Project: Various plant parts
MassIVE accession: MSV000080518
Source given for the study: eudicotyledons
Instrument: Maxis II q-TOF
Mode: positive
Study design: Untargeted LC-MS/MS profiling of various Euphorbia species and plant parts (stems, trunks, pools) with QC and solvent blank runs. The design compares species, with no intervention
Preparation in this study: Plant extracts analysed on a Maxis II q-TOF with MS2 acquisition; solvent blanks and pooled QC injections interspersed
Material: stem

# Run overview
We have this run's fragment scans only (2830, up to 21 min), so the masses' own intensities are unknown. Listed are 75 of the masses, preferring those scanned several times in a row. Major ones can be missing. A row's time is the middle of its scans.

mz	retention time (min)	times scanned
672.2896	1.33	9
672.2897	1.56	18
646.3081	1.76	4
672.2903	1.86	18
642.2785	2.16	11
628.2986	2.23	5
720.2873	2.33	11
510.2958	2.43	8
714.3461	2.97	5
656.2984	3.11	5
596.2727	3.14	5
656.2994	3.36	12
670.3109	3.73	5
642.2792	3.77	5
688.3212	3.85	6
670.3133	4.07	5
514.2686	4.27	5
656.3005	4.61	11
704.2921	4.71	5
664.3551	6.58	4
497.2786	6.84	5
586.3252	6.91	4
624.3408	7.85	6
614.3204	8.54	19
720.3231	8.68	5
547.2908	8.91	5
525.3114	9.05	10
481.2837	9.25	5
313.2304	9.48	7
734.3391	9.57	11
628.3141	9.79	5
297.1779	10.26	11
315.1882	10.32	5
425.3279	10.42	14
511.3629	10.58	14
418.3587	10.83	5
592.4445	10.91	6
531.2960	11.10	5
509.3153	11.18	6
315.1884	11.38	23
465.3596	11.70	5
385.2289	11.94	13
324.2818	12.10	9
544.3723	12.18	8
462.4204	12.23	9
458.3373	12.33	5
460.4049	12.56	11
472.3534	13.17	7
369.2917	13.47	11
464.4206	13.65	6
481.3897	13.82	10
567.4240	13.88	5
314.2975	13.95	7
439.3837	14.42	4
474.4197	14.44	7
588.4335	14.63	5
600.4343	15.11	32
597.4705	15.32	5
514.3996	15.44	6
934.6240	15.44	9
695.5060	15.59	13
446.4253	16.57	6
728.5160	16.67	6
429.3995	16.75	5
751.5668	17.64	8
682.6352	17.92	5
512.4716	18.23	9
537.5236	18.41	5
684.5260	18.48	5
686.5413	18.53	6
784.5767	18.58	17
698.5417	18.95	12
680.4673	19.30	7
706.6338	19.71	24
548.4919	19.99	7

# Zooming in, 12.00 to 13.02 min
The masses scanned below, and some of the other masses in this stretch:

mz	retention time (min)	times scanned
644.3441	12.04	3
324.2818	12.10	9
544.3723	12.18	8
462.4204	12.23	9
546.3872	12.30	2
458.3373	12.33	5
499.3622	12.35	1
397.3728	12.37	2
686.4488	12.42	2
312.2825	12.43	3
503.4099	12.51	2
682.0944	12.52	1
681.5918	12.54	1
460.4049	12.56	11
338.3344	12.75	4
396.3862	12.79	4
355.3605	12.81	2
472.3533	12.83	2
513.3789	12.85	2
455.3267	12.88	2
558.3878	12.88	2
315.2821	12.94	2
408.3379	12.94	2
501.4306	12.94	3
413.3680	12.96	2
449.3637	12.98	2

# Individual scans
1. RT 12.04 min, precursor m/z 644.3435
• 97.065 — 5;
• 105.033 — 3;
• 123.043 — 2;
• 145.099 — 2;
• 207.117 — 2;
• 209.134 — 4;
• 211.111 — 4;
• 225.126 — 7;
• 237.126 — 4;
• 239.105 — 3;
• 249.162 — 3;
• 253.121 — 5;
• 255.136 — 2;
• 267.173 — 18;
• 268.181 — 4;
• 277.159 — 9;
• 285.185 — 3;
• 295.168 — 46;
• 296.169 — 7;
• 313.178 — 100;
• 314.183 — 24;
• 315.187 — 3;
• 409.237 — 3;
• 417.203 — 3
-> Likely formula C35H46O10 ([M+NH4]+, ion C35H50NO10+). A better scan would help confirm this.
Annotated peaks: 313.178 = C20H25O3+; 295.168 = C20H23O2+; 277.159 = C20H21O+; 267.173 = C19H23O+; 253.121 = C17H17O2+; 225.126 = C16H17O+; 97.065 = C6H9O+

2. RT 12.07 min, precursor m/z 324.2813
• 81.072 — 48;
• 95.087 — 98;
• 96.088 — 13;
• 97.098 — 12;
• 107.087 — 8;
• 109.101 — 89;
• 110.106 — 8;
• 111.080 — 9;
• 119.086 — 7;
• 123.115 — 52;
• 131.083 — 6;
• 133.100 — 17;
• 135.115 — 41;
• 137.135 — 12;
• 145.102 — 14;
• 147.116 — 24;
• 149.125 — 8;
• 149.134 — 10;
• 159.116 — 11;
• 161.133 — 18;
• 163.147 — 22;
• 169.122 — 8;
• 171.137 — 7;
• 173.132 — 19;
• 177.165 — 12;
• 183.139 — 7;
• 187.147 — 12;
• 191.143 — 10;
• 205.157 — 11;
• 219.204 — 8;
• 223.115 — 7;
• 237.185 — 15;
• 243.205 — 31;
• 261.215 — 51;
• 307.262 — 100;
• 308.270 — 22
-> Low-mass fragments fit 107.087 C8H11+, 95.087 C7H11+.

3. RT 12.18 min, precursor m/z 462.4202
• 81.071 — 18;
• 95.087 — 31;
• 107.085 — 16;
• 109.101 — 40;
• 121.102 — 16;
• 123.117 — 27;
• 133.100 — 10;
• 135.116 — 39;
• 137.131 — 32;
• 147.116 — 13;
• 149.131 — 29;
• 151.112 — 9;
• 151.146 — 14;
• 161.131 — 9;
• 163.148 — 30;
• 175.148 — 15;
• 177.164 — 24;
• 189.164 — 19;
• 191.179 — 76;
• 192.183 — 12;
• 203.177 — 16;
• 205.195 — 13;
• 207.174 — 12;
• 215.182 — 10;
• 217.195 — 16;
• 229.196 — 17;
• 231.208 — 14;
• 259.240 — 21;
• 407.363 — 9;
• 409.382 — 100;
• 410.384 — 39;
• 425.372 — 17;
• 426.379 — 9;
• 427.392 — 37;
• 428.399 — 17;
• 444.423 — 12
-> Low-mass fragments fit 123.117 C9H15+, 121.102 C9H13+, 95.087 C7H11+, 81.071 C6H9+.

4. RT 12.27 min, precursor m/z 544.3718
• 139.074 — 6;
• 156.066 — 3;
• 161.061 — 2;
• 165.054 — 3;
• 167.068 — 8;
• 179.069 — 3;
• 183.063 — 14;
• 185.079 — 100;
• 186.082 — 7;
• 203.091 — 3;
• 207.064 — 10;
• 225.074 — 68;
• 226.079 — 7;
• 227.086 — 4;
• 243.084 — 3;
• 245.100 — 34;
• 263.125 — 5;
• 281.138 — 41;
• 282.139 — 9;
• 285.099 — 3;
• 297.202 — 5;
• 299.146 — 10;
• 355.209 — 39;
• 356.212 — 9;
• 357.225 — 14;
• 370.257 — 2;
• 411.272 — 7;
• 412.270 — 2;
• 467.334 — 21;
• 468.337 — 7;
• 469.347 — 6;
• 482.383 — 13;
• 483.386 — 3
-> Formula candidates: C29H55NO6P+ 0.12.

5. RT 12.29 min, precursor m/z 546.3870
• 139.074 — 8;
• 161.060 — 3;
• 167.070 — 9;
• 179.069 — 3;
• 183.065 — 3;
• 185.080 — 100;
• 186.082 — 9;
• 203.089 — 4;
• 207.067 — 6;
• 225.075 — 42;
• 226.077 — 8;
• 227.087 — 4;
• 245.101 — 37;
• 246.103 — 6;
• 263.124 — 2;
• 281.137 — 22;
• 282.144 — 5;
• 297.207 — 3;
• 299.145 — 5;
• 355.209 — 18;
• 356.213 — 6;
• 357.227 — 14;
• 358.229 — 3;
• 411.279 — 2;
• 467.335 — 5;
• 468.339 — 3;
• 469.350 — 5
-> Formula candidates: C29H57NO6P+ 0.15.

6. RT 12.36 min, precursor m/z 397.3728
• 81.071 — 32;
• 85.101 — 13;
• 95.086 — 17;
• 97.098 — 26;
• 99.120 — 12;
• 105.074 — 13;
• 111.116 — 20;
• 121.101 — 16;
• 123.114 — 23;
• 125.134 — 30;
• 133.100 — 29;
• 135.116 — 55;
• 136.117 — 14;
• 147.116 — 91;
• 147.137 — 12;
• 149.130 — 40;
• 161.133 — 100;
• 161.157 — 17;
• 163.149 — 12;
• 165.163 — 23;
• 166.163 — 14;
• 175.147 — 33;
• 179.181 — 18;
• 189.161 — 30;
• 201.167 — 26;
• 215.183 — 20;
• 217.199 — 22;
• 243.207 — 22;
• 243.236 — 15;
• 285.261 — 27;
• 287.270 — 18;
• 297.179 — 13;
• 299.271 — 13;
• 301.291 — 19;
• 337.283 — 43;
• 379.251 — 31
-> Low-mass fragments fit 163.149 C12H19+, 147.137 C8H19O2+, 121.101 C9H13+, 111.116 C8H15+, 95.086 C7H11+, 85.101 C6H13+, 81.071 C6H9+.

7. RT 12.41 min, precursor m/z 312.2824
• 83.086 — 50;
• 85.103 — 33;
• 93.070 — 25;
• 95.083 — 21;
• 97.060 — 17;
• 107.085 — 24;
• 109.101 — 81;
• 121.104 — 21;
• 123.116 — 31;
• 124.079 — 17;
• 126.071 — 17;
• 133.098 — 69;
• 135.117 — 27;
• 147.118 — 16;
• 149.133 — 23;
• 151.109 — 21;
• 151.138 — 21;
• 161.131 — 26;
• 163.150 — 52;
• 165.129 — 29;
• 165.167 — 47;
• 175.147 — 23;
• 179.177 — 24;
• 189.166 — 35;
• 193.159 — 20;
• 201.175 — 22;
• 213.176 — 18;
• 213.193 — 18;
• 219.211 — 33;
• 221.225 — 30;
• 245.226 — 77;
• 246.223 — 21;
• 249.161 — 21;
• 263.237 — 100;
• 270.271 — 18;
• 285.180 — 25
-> Mass differences fit C2H2O to 270.271. Low-mass fragments fit 83.086 C6H11+.

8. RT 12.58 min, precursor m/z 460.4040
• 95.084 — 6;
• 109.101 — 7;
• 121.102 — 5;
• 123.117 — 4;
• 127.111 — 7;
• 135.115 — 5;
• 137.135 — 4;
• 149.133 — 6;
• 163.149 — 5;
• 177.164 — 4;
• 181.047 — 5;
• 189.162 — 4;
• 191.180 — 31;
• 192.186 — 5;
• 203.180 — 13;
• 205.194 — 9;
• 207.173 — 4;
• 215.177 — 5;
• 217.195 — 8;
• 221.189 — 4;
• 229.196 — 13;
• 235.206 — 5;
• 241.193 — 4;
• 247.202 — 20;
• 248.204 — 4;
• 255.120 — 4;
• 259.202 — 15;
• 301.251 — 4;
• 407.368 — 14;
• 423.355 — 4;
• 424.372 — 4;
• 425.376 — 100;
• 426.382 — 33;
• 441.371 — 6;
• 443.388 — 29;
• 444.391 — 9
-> Low-mass fragments fit 163.149 C12H19+, 149.133 C11H17+.

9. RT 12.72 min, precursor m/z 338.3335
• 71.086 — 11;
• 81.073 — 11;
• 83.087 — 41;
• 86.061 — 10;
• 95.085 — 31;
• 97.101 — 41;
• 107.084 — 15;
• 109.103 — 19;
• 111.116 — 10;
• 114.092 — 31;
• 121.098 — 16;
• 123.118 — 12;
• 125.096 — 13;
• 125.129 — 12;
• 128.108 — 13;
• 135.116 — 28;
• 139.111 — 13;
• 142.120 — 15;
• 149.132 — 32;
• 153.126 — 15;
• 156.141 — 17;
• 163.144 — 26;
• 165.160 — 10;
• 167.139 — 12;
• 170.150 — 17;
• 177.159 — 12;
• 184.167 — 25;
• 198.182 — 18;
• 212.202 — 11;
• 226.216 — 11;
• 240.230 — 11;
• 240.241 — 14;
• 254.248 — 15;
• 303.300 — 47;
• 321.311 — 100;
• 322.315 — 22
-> Low-mass fragments fit 123.118 C9H15+, 111.116 C8H15+, 109.103 C8H13+, 97.101 C7H13+, 86.061 C4H8NO+, 83.087 C6H11+, 71.086 C5H11+.

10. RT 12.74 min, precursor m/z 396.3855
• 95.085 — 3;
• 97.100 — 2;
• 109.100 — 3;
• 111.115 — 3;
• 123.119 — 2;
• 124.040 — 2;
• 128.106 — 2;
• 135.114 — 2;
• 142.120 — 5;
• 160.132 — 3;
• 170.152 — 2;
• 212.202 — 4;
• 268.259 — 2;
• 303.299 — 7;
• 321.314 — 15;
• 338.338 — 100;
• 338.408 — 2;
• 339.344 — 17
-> Formula candidates: C25H50NO2+ 0.51. Top candidate: [M+H]+ of C25H49NO2. Under C25H50NO2+: assigned ions: 338.338 C22H44NO+, 321.314 C22H41O+.

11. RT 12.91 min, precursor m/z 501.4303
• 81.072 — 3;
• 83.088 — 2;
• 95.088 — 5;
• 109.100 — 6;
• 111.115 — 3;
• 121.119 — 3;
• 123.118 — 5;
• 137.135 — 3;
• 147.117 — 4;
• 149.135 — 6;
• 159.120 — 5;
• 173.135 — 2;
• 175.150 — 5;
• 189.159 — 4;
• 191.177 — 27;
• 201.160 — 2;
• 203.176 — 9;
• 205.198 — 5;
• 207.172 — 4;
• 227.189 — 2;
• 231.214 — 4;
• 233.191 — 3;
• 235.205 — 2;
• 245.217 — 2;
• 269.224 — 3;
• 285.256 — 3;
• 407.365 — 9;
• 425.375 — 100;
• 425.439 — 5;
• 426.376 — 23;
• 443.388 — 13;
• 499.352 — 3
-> Ion formula C33H57O3+; adduct and structure open.
Possible structures for C33H56O3 [M+H]+ (probability): CC(CCC1OC(C)(C)OC1(C)C)C1CCC2(C)C3CCC4C(C)(C)C(O)CCC45CC35CCC12C: 0.09; C=C(CCC1OC(C)(C)OC1(C)C)C1CCC2(C)C1CCC1C3(C)CCC(O)C(C)(C)C3CCC12C: 0.04; not listed: 0.87
Annotated peaks: 443.388 = C30H51O2+ (C3H6O lost); 425.375 = C30H49O+ (C3H8O2 lost); 407.365 = C30H47+; 191.177 = C14H23+; 123.118 = C9H15+; 109.100 = C8H13+

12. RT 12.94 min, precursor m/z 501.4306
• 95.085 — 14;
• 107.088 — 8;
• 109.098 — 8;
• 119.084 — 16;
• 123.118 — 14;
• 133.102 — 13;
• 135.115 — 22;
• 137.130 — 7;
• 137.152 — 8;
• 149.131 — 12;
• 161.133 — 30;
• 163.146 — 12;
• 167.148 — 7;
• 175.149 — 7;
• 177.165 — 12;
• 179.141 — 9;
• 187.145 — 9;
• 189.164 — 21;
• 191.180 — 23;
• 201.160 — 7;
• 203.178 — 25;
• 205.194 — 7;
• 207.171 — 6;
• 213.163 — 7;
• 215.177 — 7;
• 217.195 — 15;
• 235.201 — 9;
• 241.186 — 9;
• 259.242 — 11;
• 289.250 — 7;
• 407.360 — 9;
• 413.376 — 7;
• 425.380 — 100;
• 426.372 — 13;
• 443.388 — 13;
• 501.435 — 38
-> Ion formula probably C33H57O3+.
Annotated peaks: 501.435 = precursor; 443.388 = C30H51O2+ (C3H6O lost); 425.380 = C30H49O+ (C3H8O2 lost); 413.376 = C29H49O+ (C4H8O2 lost); 289.250 = C20H33O+; 259.242 = C19H31+; 217.195 = C16H25+; 215.177 = C16H23+; 213.163 = C16H21+; 205.194 = C15H25+; 203.178 = C15H23+; 191.180 = C14H23+; 189.164 = C14H21+; 179.141 = C12H19O+; 177.165 = C13H21+; 175.149 = C13H19+; 161.133 = C12H17+; 149.131 = C11H17+; 135.115 = C10H15+; 133.102 = C10H13+; 123.118 = C9H15+; 119.084 = C9H11+; 95.085 = C7H11+

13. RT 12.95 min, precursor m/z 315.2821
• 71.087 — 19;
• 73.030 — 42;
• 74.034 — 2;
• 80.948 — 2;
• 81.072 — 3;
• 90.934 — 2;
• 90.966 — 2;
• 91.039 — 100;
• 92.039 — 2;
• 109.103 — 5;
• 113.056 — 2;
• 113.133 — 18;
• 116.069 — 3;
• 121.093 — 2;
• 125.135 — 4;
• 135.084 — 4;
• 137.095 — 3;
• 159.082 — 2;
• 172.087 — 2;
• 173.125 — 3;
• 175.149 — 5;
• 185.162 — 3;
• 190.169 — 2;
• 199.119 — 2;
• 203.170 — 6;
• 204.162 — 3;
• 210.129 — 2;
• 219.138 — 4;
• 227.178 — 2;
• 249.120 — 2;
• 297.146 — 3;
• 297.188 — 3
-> Low-mass fragments fit 113.133 C8H17+, 109.103 C8H13+, 71.087 C5H11+.

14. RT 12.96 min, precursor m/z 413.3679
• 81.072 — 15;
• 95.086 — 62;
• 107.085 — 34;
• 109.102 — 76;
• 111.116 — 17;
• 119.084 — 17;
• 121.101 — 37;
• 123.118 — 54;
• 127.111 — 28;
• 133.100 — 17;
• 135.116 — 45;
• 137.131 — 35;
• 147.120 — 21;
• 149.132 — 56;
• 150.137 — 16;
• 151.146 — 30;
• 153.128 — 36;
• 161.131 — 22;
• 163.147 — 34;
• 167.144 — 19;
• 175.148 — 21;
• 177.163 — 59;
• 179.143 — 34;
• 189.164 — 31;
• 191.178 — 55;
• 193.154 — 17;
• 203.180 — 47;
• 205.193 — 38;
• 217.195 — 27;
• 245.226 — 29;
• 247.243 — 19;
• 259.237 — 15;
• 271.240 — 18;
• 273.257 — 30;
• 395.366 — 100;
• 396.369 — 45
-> Low-mass fragments fit 123.118 C9H15+, 121.101 C9H13+, 111.116 C8H15+, 109.102 C8H13+, 95.086 C7H11+, 81.072 C6H9+.

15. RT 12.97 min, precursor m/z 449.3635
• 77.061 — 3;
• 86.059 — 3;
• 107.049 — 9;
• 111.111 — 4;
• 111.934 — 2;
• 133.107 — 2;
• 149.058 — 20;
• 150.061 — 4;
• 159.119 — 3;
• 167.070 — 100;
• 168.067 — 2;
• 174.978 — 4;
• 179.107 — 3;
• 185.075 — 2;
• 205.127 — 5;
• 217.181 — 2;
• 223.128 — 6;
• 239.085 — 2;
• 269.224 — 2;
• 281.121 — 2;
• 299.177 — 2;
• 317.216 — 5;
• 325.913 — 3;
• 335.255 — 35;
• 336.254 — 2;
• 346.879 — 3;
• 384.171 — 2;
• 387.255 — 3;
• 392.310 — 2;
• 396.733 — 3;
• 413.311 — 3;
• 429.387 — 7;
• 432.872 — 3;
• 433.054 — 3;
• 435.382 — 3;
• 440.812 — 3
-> Ion formula C28H49O4+; adduct and structure open.
Annotated peaks: 335.255 = C21H35O3+; 167.070 = C9H11O3+; 149.058 = C9H9O2+; 107.049 = C7H7O+

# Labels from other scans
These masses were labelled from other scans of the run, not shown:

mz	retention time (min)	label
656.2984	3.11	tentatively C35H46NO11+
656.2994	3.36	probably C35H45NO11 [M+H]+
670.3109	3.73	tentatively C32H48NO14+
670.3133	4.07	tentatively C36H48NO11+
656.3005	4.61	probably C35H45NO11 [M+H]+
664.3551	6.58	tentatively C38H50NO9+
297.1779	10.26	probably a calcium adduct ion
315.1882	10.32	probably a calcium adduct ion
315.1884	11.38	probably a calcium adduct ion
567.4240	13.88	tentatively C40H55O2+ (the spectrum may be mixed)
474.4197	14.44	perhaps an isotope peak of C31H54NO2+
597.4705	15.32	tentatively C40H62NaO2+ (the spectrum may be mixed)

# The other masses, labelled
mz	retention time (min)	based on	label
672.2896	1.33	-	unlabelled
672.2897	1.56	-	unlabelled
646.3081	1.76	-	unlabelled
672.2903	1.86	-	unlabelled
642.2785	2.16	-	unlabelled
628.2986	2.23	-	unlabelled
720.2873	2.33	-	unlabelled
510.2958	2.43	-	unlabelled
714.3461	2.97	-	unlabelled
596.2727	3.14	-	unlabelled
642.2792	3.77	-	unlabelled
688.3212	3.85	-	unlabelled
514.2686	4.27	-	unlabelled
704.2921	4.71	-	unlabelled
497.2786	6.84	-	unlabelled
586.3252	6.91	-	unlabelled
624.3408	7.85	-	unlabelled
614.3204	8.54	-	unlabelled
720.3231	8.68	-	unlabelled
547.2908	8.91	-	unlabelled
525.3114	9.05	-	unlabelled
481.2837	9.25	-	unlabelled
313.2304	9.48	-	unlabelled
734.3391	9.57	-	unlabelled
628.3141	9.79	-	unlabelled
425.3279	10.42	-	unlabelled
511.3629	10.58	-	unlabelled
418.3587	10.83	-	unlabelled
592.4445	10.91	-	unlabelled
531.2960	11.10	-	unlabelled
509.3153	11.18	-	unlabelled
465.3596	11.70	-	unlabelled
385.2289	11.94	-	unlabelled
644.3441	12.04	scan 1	probably C35H46O10 [M+NH4]+
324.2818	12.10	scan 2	unlabelled
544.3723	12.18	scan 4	unlabelled
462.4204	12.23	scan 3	unlabelled
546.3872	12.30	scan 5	unlabelled
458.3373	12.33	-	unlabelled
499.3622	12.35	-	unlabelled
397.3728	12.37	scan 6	unlabelled
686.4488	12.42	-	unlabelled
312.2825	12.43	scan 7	unlabelled
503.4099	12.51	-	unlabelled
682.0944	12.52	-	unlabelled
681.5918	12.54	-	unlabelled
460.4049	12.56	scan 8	unlabelled
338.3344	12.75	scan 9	unlabelled
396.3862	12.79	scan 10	unlabelled
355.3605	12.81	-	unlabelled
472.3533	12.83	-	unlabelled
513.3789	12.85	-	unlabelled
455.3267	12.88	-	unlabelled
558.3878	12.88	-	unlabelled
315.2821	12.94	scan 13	unlabelled
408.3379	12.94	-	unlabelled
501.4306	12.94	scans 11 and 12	C33H57O3+
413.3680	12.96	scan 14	unlabelled
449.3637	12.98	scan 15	C28H49O4+
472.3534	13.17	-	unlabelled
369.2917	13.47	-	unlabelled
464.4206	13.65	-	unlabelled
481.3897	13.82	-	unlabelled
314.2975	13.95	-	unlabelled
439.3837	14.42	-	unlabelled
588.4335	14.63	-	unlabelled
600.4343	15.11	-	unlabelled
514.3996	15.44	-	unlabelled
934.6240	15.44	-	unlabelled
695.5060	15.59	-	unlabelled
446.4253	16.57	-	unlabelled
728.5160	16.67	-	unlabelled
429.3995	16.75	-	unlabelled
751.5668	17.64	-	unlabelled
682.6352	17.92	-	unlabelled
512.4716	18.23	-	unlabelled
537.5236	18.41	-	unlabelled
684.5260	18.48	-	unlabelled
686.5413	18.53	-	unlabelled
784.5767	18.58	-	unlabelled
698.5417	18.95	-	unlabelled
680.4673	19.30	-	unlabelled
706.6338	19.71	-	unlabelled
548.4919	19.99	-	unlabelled